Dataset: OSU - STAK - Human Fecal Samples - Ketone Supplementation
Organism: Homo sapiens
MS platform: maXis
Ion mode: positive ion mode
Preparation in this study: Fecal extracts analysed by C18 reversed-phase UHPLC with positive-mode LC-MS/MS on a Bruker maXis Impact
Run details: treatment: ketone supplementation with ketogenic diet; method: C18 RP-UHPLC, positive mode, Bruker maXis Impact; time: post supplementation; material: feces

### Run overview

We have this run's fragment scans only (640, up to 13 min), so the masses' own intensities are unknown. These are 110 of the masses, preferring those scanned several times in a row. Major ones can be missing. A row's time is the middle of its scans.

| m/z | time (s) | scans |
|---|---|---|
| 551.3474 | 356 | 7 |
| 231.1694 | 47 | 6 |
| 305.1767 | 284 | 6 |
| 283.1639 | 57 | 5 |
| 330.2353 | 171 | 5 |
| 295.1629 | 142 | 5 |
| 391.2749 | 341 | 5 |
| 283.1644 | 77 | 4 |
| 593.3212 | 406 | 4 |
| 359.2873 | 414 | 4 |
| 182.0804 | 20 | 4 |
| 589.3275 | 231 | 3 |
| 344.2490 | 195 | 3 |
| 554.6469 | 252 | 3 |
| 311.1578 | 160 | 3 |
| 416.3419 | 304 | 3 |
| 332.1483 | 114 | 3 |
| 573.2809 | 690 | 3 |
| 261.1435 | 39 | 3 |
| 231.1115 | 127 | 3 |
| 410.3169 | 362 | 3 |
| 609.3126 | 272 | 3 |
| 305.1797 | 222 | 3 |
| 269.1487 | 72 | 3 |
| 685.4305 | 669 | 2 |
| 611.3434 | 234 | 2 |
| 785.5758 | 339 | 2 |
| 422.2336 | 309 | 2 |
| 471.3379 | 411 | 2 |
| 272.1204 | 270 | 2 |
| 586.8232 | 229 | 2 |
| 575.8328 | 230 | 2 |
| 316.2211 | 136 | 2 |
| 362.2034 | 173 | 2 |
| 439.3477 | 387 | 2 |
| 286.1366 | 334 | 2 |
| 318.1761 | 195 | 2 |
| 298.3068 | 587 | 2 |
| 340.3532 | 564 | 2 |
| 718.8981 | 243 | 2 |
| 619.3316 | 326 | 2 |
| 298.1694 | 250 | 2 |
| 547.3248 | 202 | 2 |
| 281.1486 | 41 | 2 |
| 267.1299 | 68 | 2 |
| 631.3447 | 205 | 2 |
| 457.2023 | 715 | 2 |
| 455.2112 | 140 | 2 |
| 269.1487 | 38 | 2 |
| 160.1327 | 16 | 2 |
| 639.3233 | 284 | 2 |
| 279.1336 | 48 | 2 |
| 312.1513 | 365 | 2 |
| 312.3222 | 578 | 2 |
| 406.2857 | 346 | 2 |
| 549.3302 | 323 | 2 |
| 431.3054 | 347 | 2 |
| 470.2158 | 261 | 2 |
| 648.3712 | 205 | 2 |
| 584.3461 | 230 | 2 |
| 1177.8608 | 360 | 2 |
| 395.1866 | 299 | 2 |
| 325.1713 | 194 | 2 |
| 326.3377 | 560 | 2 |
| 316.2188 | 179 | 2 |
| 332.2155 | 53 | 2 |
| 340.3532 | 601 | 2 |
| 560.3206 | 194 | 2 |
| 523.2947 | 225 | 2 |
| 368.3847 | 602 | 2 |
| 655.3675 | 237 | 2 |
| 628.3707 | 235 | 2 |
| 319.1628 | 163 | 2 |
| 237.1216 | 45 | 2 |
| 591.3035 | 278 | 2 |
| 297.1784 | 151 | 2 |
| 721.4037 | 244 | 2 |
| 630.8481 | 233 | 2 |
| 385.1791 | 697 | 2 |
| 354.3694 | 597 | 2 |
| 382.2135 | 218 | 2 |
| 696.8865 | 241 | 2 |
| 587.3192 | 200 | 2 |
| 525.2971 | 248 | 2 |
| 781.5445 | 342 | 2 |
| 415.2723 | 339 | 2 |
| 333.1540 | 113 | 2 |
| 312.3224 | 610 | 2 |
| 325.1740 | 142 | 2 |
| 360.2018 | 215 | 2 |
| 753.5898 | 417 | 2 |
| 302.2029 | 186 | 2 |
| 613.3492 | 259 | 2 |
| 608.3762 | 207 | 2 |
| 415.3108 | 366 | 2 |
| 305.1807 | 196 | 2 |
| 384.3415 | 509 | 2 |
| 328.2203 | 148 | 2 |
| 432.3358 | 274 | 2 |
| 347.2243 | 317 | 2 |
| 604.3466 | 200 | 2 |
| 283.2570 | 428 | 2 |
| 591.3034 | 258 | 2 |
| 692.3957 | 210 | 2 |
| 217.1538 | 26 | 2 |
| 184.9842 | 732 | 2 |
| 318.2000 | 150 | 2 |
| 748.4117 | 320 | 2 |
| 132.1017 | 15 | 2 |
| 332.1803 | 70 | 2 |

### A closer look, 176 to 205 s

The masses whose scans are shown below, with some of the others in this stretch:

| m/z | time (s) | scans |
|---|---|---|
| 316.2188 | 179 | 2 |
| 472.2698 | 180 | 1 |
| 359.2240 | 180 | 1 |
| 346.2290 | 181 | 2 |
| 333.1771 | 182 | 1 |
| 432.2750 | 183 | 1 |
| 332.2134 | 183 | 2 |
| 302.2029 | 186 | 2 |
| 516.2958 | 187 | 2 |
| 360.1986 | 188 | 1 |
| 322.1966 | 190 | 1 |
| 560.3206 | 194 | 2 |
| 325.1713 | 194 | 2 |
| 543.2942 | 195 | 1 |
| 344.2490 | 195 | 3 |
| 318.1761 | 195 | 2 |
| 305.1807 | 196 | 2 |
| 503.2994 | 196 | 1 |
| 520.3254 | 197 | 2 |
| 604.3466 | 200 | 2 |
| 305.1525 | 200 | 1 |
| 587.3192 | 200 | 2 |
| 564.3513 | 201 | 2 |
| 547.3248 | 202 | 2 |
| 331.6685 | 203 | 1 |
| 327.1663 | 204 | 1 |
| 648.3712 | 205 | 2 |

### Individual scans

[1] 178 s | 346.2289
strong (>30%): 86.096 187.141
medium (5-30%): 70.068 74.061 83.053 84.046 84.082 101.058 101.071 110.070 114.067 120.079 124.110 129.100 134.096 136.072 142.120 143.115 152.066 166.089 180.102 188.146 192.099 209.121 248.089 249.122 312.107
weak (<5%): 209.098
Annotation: Low-mass fragments fit 101.071 C4H9N2O+, 86.096 C5H12N+, 84.082 C5H10N+, 84.046 C4H6NO+, 74.061 C3H8NO+. Often a marker: 86.096 (leucine or isoleucine immonium), 84.082 (lysine or pipecolate immonium); isomers are possible. No confident formula. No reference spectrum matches.

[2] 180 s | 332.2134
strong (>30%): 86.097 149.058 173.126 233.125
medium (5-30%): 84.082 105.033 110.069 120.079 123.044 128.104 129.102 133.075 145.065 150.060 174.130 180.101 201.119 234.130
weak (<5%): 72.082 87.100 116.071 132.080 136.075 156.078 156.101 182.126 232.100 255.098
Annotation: Low-mass fragments fit 86.097 C5H12N+, 84.082 C5H10N+. Often a marker: 86.097 (leucine or isoleucine immonium), 84.082 (lysine or pipecolate immonium); isomers are possible. No confident formula. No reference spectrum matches.

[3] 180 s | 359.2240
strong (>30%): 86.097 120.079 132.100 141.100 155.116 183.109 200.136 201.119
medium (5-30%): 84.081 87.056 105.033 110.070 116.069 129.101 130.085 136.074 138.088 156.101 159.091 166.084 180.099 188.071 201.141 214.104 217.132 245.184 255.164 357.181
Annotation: Low-mass fragments fit 116.069 C5H10NO2+, 87.056 C3H7N2O+, 86.097 C5H12N+, 84.081 C5H10N+. Often a marker: 86.097 (leucine or isoleucine immonium), 84.081 (lysine or pipecolate immonium); isomers are possible. No confident formula. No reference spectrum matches.

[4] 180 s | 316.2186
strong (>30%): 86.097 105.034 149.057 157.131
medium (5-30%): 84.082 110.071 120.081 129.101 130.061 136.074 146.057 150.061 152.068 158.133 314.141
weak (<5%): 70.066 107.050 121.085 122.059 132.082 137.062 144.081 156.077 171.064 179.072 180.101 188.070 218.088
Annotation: Low-mass fragments fit 86.097 C5H12N+, 84.082 C5H10N+. Often a marker: 86.097 (leucine or isoleucine immonium), 84.082 (lysine or pipecolate immonium); isomers are possible. No confident formula. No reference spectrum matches.

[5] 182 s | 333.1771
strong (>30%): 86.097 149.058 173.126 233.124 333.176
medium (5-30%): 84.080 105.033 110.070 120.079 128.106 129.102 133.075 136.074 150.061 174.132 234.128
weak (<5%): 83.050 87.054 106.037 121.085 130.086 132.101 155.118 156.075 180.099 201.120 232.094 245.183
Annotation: Low-mass fragments fit 86.097 C5H12N+, 84.080 C5H10N+. Often a marker: 86.097 (leucine or isoleucine immonium); isomers are possible. No confident formula. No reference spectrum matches.

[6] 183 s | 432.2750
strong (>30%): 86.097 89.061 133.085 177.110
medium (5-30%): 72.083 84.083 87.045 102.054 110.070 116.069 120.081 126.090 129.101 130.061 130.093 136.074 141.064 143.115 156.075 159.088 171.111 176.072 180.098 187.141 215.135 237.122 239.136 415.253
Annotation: Tentative composition C18H42NO10+. Another ion of the same compound would help confirm this.
Annotated peaks: m/z 87.045 C4H7O2+; m/z 89.061 C4H9O2+; m/z 133.085 C6H13O3+; m/z 176.072 C10H10NO2+; m/z 177.110 C8H17O4+; m/z 415.253 C18H39O10+

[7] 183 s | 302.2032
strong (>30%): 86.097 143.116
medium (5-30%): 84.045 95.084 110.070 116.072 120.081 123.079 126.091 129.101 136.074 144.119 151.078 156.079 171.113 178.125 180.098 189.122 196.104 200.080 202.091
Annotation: Low-mass fragments fit 86.097 C5H12N+, 84.045 C4H6NO+. Often a marker: 86.097 (leucine or isoleucine immonium); isomers are possible. No confident formula. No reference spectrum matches.

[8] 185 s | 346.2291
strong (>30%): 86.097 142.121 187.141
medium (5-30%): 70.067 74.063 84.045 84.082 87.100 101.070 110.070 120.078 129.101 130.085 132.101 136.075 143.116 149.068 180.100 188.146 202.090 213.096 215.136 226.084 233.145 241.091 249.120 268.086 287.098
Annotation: Low-mass fragments fit 101.070 C4H9N2O+, 86.097 C5H12N+, 84.082 C5H10N+, 84.045 C4H6NO+. Often a marker: 86.097 (leucine or isoleucine immonium); isomers are possible. No confident formula. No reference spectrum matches.

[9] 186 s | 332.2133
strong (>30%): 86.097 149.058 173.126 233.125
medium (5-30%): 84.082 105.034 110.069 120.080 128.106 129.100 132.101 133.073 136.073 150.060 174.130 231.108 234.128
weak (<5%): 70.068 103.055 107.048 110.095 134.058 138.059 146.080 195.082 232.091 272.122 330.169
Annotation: Low-mass fragments fit 86.097 C5H12N+, 84.082 C5H10N+. Often a marker: 86.097 (leucine or isoleucine immonium); isomers are possible. No confident formula. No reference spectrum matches.

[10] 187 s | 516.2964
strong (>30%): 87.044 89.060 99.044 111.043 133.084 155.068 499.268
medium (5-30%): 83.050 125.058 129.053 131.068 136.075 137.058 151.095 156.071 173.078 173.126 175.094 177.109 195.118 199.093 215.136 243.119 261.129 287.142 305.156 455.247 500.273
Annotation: Tentative composition C22H46NO12+. A better scan would help confirm this.
Annotated peaks: m/z 83.050 C5H7O+; m/z 87.044 C4H7O2+; m/z 89.060 C4H9O2+; m/z 99.044 C5H7O2+; m/z 111.043 C6H7O2+; m/z 129.053 C6H9O3+; m/z 133.084 C6H13O3+; m/z 137.058 C8H9O2+; m/z 151.095 C6H15O4+; m/z 195.118 C15H15+; m/z 261.129 C19H17O+; m/z 455.247 C20H39O11+

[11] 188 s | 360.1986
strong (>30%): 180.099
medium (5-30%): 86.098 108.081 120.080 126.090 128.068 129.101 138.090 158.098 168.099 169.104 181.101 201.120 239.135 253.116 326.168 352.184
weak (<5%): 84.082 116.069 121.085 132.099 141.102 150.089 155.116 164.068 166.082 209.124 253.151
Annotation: Low-mass fragments fit 108.081 C7H10N+, 86.098 C5H12N+. No confident formula. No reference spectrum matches.

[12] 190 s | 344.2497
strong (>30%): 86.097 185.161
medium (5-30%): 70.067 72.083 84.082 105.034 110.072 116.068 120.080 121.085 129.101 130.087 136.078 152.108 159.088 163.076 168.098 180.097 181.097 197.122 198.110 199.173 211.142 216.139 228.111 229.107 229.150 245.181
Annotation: Low-mass fragments fit 152.108 C9H14NO+, 121.085 C5H13O3+, 86.097 C5H12N+, 84.082 C5H10N+, 70.067 C4H8N+. Often a marker: 86.097 (leucine or isoleucine immonium); isomers are possible. No confident formula. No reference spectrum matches.

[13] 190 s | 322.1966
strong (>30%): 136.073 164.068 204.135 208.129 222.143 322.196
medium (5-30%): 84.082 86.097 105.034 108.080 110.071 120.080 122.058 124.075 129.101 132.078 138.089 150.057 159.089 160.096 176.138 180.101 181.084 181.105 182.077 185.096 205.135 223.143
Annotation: Mass differences fit C6H10O4 to 176.138. Low-mass fragments fit 86.097 C5H12N+, 84.082 C5H10N+. Ranked ion formulas (unconfirmed): C13H28N3O6+, score 0.19. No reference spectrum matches.

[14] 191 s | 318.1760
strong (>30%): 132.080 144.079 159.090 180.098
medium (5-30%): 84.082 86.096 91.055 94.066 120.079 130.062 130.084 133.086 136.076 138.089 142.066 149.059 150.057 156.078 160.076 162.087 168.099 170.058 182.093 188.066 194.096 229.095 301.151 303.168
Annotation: Low-mass fragments fit 94.066 C6H8N+, 91.055 C7H7+, 86.096 C5H12N+, 84.082 C5H10N+. Often a marker: 86.096 (leucine or isoleucine immonium); isomers are possible. No confident formula. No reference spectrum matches.

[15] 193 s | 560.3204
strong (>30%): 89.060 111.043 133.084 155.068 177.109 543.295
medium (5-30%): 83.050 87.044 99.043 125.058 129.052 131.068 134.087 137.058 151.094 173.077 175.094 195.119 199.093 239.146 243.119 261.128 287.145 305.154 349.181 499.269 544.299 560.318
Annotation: Mass differences fit NH3 to 543.295. Low-mass fragments fit 89.060 C4H9O2+, 87.044 C4H7O2+. Often a marker: 89.060 (polyethylene glycol unit); isomers are possible. No confident formula. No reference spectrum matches.

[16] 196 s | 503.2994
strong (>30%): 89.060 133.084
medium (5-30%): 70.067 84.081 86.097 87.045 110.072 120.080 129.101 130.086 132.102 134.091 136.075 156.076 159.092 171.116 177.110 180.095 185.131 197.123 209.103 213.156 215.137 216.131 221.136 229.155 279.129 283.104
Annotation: Low-mass fragments fit 89.060 C4H9O2+, 87.045 C4H7O2+, 86.097 C5H12N+, 84.081 C5H10N+. Often a marker: 89.060 (polyethylene glycol unit); isomers are possible. No confident formula. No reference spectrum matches.

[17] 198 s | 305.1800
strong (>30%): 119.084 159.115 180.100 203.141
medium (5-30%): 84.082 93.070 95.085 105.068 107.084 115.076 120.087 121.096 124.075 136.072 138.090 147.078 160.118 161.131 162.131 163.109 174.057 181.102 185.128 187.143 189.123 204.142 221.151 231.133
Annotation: Low-mass fragments fit 121.096 C4H13N2O2+, 93.070 C7H9+. No confident formula. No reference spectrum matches.

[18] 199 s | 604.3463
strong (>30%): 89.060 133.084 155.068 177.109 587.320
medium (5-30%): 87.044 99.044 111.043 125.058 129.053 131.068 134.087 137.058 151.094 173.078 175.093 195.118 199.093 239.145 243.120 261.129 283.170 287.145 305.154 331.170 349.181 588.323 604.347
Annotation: Ion C26H54NO14+, likely [M+NH4]+ of C26H50O14; structure open. A better scan would help confirm this.
Annotated peaks: m/z 87.044 C4H7O2+; m/z 89.060 C4H9O2+; m/z 99.044 C5H7O2+; m/z 111.043 C6H7O2+; m/z 129.053 C6H9O3+; m/z 131.068 C6H11O3+; m/z 133.084 C6H13O3+; m/z 137.058 C8H9O2+; m/z 195.118 C15H15+; m/z 239.145 C17H19O+; m/z 261.129 C19H17O+; m/z 283.170 C19H23O2+; m/z 287.145 C21H19O+; m/z 305.154 C21H21O2+; m/z 331.170 C23H23O2+; m/z 587.320 C26H51O14+; m/z 604.347 C26H54NO14+ precursor

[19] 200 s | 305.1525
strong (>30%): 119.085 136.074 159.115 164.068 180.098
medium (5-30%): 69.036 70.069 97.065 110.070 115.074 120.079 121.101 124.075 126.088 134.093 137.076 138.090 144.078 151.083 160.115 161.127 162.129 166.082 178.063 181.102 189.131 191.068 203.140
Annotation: No confident formula. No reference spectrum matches.

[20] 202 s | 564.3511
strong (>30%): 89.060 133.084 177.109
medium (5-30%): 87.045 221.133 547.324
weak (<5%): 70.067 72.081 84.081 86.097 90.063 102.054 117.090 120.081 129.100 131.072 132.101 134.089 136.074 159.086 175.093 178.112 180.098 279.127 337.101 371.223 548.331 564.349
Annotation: Best structure, with high confidence: dodecaethylene glycol, OCCOCCOCCOCCOCCOCCOCCOCCOCCOCCOCCOCCO (C24H50O13, [M+NH4]+). Much of the strong signal is not assigned to this ion.

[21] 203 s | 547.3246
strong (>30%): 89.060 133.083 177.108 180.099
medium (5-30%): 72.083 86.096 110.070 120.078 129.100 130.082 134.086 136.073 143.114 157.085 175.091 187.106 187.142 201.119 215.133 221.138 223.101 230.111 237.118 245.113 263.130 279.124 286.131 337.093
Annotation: Appears at about the same time as scan 20, and the two masses fit one molecule, C24H50O13, as [M+NH4]+ there and [M+H]+ here. Without that clue: Low-mass fragments fit 89.060 C4H9O2+, 86.096 C5H12N+. Often a marker: 89.060 (polyethylene glycol unit), 86.096 (leucine or isoleucine immonium); isomers are possible. No confident formula. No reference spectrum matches.

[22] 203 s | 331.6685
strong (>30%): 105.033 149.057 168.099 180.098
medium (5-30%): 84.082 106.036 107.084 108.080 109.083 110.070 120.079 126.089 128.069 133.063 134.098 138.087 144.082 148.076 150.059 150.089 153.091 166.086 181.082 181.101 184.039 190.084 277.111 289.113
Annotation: Low-mass fragments fit 84.082 C5H10N+. No confident formula. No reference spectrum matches.

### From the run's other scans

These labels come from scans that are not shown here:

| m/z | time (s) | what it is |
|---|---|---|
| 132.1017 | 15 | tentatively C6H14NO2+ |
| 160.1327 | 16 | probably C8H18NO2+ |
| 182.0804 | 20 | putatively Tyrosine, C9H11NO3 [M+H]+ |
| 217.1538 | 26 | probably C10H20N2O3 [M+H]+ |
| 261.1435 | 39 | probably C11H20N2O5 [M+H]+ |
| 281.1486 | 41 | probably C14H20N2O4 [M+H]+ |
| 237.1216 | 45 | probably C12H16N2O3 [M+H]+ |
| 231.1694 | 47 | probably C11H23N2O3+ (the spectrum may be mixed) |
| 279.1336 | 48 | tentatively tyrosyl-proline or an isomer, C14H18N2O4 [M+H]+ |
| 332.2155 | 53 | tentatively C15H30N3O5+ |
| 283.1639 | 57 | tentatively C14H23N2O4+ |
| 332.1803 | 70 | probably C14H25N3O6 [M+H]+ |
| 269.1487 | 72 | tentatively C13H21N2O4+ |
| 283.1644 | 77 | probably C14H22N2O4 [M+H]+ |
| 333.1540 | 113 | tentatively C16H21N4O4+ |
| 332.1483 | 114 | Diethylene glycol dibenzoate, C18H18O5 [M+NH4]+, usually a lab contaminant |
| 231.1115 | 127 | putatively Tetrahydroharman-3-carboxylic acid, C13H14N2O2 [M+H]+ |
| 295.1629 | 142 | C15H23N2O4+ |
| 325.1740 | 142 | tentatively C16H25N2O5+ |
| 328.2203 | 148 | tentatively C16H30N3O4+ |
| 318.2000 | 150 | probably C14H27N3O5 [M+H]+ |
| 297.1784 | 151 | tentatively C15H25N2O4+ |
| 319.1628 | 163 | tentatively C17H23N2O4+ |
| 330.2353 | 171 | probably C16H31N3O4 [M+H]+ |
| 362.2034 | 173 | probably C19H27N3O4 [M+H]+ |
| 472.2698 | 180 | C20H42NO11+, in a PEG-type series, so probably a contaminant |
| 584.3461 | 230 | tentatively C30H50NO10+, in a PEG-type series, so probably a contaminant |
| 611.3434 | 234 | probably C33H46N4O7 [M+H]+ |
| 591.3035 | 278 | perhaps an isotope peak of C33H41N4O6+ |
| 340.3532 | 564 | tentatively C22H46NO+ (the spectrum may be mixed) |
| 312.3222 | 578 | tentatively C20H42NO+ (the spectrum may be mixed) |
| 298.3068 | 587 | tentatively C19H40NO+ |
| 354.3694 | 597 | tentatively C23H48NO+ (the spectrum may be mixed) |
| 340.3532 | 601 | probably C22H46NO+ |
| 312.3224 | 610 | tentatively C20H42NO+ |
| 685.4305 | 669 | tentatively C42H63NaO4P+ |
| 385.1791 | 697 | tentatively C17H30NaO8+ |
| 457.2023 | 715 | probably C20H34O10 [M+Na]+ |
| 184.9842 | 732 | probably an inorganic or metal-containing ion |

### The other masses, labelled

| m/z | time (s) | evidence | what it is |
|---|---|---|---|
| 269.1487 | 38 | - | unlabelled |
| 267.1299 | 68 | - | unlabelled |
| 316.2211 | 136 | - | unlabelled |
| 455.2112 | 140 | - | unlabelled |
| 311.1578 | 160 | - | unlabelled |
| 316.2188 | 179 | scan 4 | unlabelled |
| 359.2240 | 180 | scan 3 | unlabelled |
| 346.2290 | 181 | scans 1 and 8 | unlabelled |
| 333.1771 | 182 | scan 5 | unlabelled |
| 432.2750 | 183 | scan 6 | tentatively C18H42NO10+ |
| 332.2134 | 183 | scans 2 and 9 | unlabelled |
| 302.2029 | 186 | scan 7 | unlabelled |
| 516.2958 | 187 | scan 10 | tentatively C22H46NO12+, in a PEG-type series, so probably a contaminant |
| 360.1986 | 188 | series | likely a PEG-type polymer or detergent, one of a series with steps of C2H4O |
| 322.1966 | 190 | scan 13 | unlabelled |
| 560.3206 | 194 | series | likely a PEG-type polymer or detergent, one of a series with steps of C2H4O |
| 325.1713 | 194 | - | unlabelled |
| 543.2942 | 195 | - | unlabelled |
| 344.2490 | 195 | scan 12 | unlabelled |
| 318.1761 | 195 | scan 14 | unlabelled |
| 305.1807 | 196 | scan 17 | unlabelled |
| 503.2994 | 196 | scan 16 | unlabelled |
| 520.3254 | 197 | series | likely a PEG-type polymer or detergent, one of a series with steps of C2H4O |
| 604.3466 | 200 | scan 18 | probably C26H50O14 [M+NH4]+, in a PEG-type series, so probably a contaminant |
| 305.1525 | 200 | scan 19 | unlabelled |
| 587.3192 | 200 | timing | probably [M+H]+ of the molecule that gives 604.3466 (C26H50O14), in a PEG-type series, so probably a contaminant |
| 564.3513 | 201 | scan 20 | likely dodecaethylene glycol, C24H50O13 [M+NH4]+ (the spectrum may be mixed), usually a lab contaminant |
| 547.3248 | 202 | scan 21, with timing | probably [M+H]+ of the molecule that gives 564.3513 (likely dodecaethylene glycol), usually a lab contaminant |
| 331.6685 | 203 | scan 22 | unlabelled |
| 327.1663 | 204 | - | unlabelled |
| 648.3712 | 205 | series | likely a PEG-type polymer or detergent, one of a series with steps of C2H4O |
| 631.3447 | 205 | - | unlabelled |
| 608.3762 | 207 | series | likely a PEG-type polymer or detergent, one of a series with steps of C2H4O |
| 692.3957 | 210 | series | likely a PEG-type polymer or detergent, one of a series with steps of C2H4O |
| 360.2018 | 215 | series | likely a PEG-type polymer or detergent, one of a series with steps of C2H4O |
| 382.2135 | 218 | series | likely a PEG-type polymer or detergent, one of a series with steps of C2H4O |
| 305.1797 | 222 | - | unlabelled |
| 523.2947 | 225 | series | likely a PEG-type polymer or detergent, one of a series with steps of C2H4O |
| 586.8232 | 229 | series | likely a PEG-type polymer or detergent, one of a series with steps of C2H4O |
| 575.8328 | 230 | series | likely a PEG-type polymer or detergent, one of a series with steps of C2H4O |
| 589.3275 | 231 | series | likely a PEG-type polymer or detergent, one of a series with steps of C2H4O |
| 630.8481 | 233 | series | likely a PEG-type polymer or detergent, one of a series with steps of C2H4O |
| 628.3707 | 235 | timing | probably [M+NH4]+ of the molecule that gives 611.3434 (C33H46N4O7) |
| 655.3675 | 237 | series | likely a PEG-type polymer or detergent, one of a series with steps of C2H4O |
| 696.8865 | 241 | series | likely a PEG-type polymer or detergent, one of a series with steps of C2H4O |
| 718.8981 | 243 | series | likely a PEG-type polymer or detergent, one of a series with steps of C2H4O |
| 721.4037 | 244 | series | likely a PEG-type polymer or detergent, one of a series with steps of C2H4O |
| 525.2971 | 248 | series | likely a PEG-type polymer or detergent, one of a series with steps of C2H4O |
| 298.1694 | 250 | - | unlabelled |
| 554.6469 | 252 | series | likely a PEG-type polymer or detergent, one of a series with steps of C2H4O |
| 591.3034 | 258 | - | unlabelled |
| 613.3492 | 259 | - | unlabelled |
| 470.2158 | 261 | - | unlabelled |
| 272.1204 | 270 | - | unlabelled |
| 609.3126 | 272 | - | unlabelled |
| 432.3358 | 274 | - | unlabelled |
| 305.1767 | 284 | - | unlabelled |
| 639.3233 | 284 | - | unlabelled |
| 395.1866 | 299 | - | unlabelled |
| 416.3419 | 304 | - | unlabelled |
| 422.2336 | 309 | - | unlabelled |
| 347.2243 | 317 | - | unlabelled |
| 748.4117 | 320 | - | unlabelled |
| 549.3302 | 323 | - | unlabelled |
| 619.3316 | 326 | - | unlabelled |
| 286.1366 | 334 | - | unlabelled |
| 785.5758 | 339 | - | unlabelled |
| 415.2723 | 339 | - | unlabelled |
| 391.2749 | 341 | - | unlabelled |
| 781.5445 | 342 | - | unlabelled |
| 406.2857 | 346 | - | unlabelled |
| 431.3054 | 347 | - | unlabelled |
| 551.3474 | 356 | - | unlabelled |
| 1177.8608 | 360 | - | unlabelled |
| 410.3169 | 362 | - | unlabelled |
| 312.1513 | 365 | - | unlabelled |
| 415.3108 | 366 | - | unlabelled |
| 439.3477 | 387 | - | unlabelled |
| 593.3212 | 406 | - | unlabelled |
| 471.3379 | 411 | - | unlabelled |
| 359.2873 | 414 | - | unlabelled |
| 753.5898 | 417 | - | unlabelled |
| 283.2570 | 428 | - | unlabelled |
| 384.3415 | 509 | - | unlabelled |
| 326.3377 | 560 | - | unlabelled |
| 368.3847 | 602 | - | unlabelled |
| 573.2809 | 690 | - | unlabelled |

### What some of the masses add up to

- At 200 s, 2 masses probably come from one molecule, C26H50O14, in a PEG-type series, so probably a contaminant: 604.3466 [M+NH4]+ and 587.3192 [M+H]+.
- At 201 s, 2 masses probably come from one molecule, likely dodecaethylene glycol (C24H50O13), usually a lab contaminant: 564.3513 [M+NH4]+ and 547.3248 [M+H]+.
- At 234 s, 2 masses probably come from one molecule, C33H46N4O7: 611.3434 [M+H]+ and 628.3707 [M+NH4]+.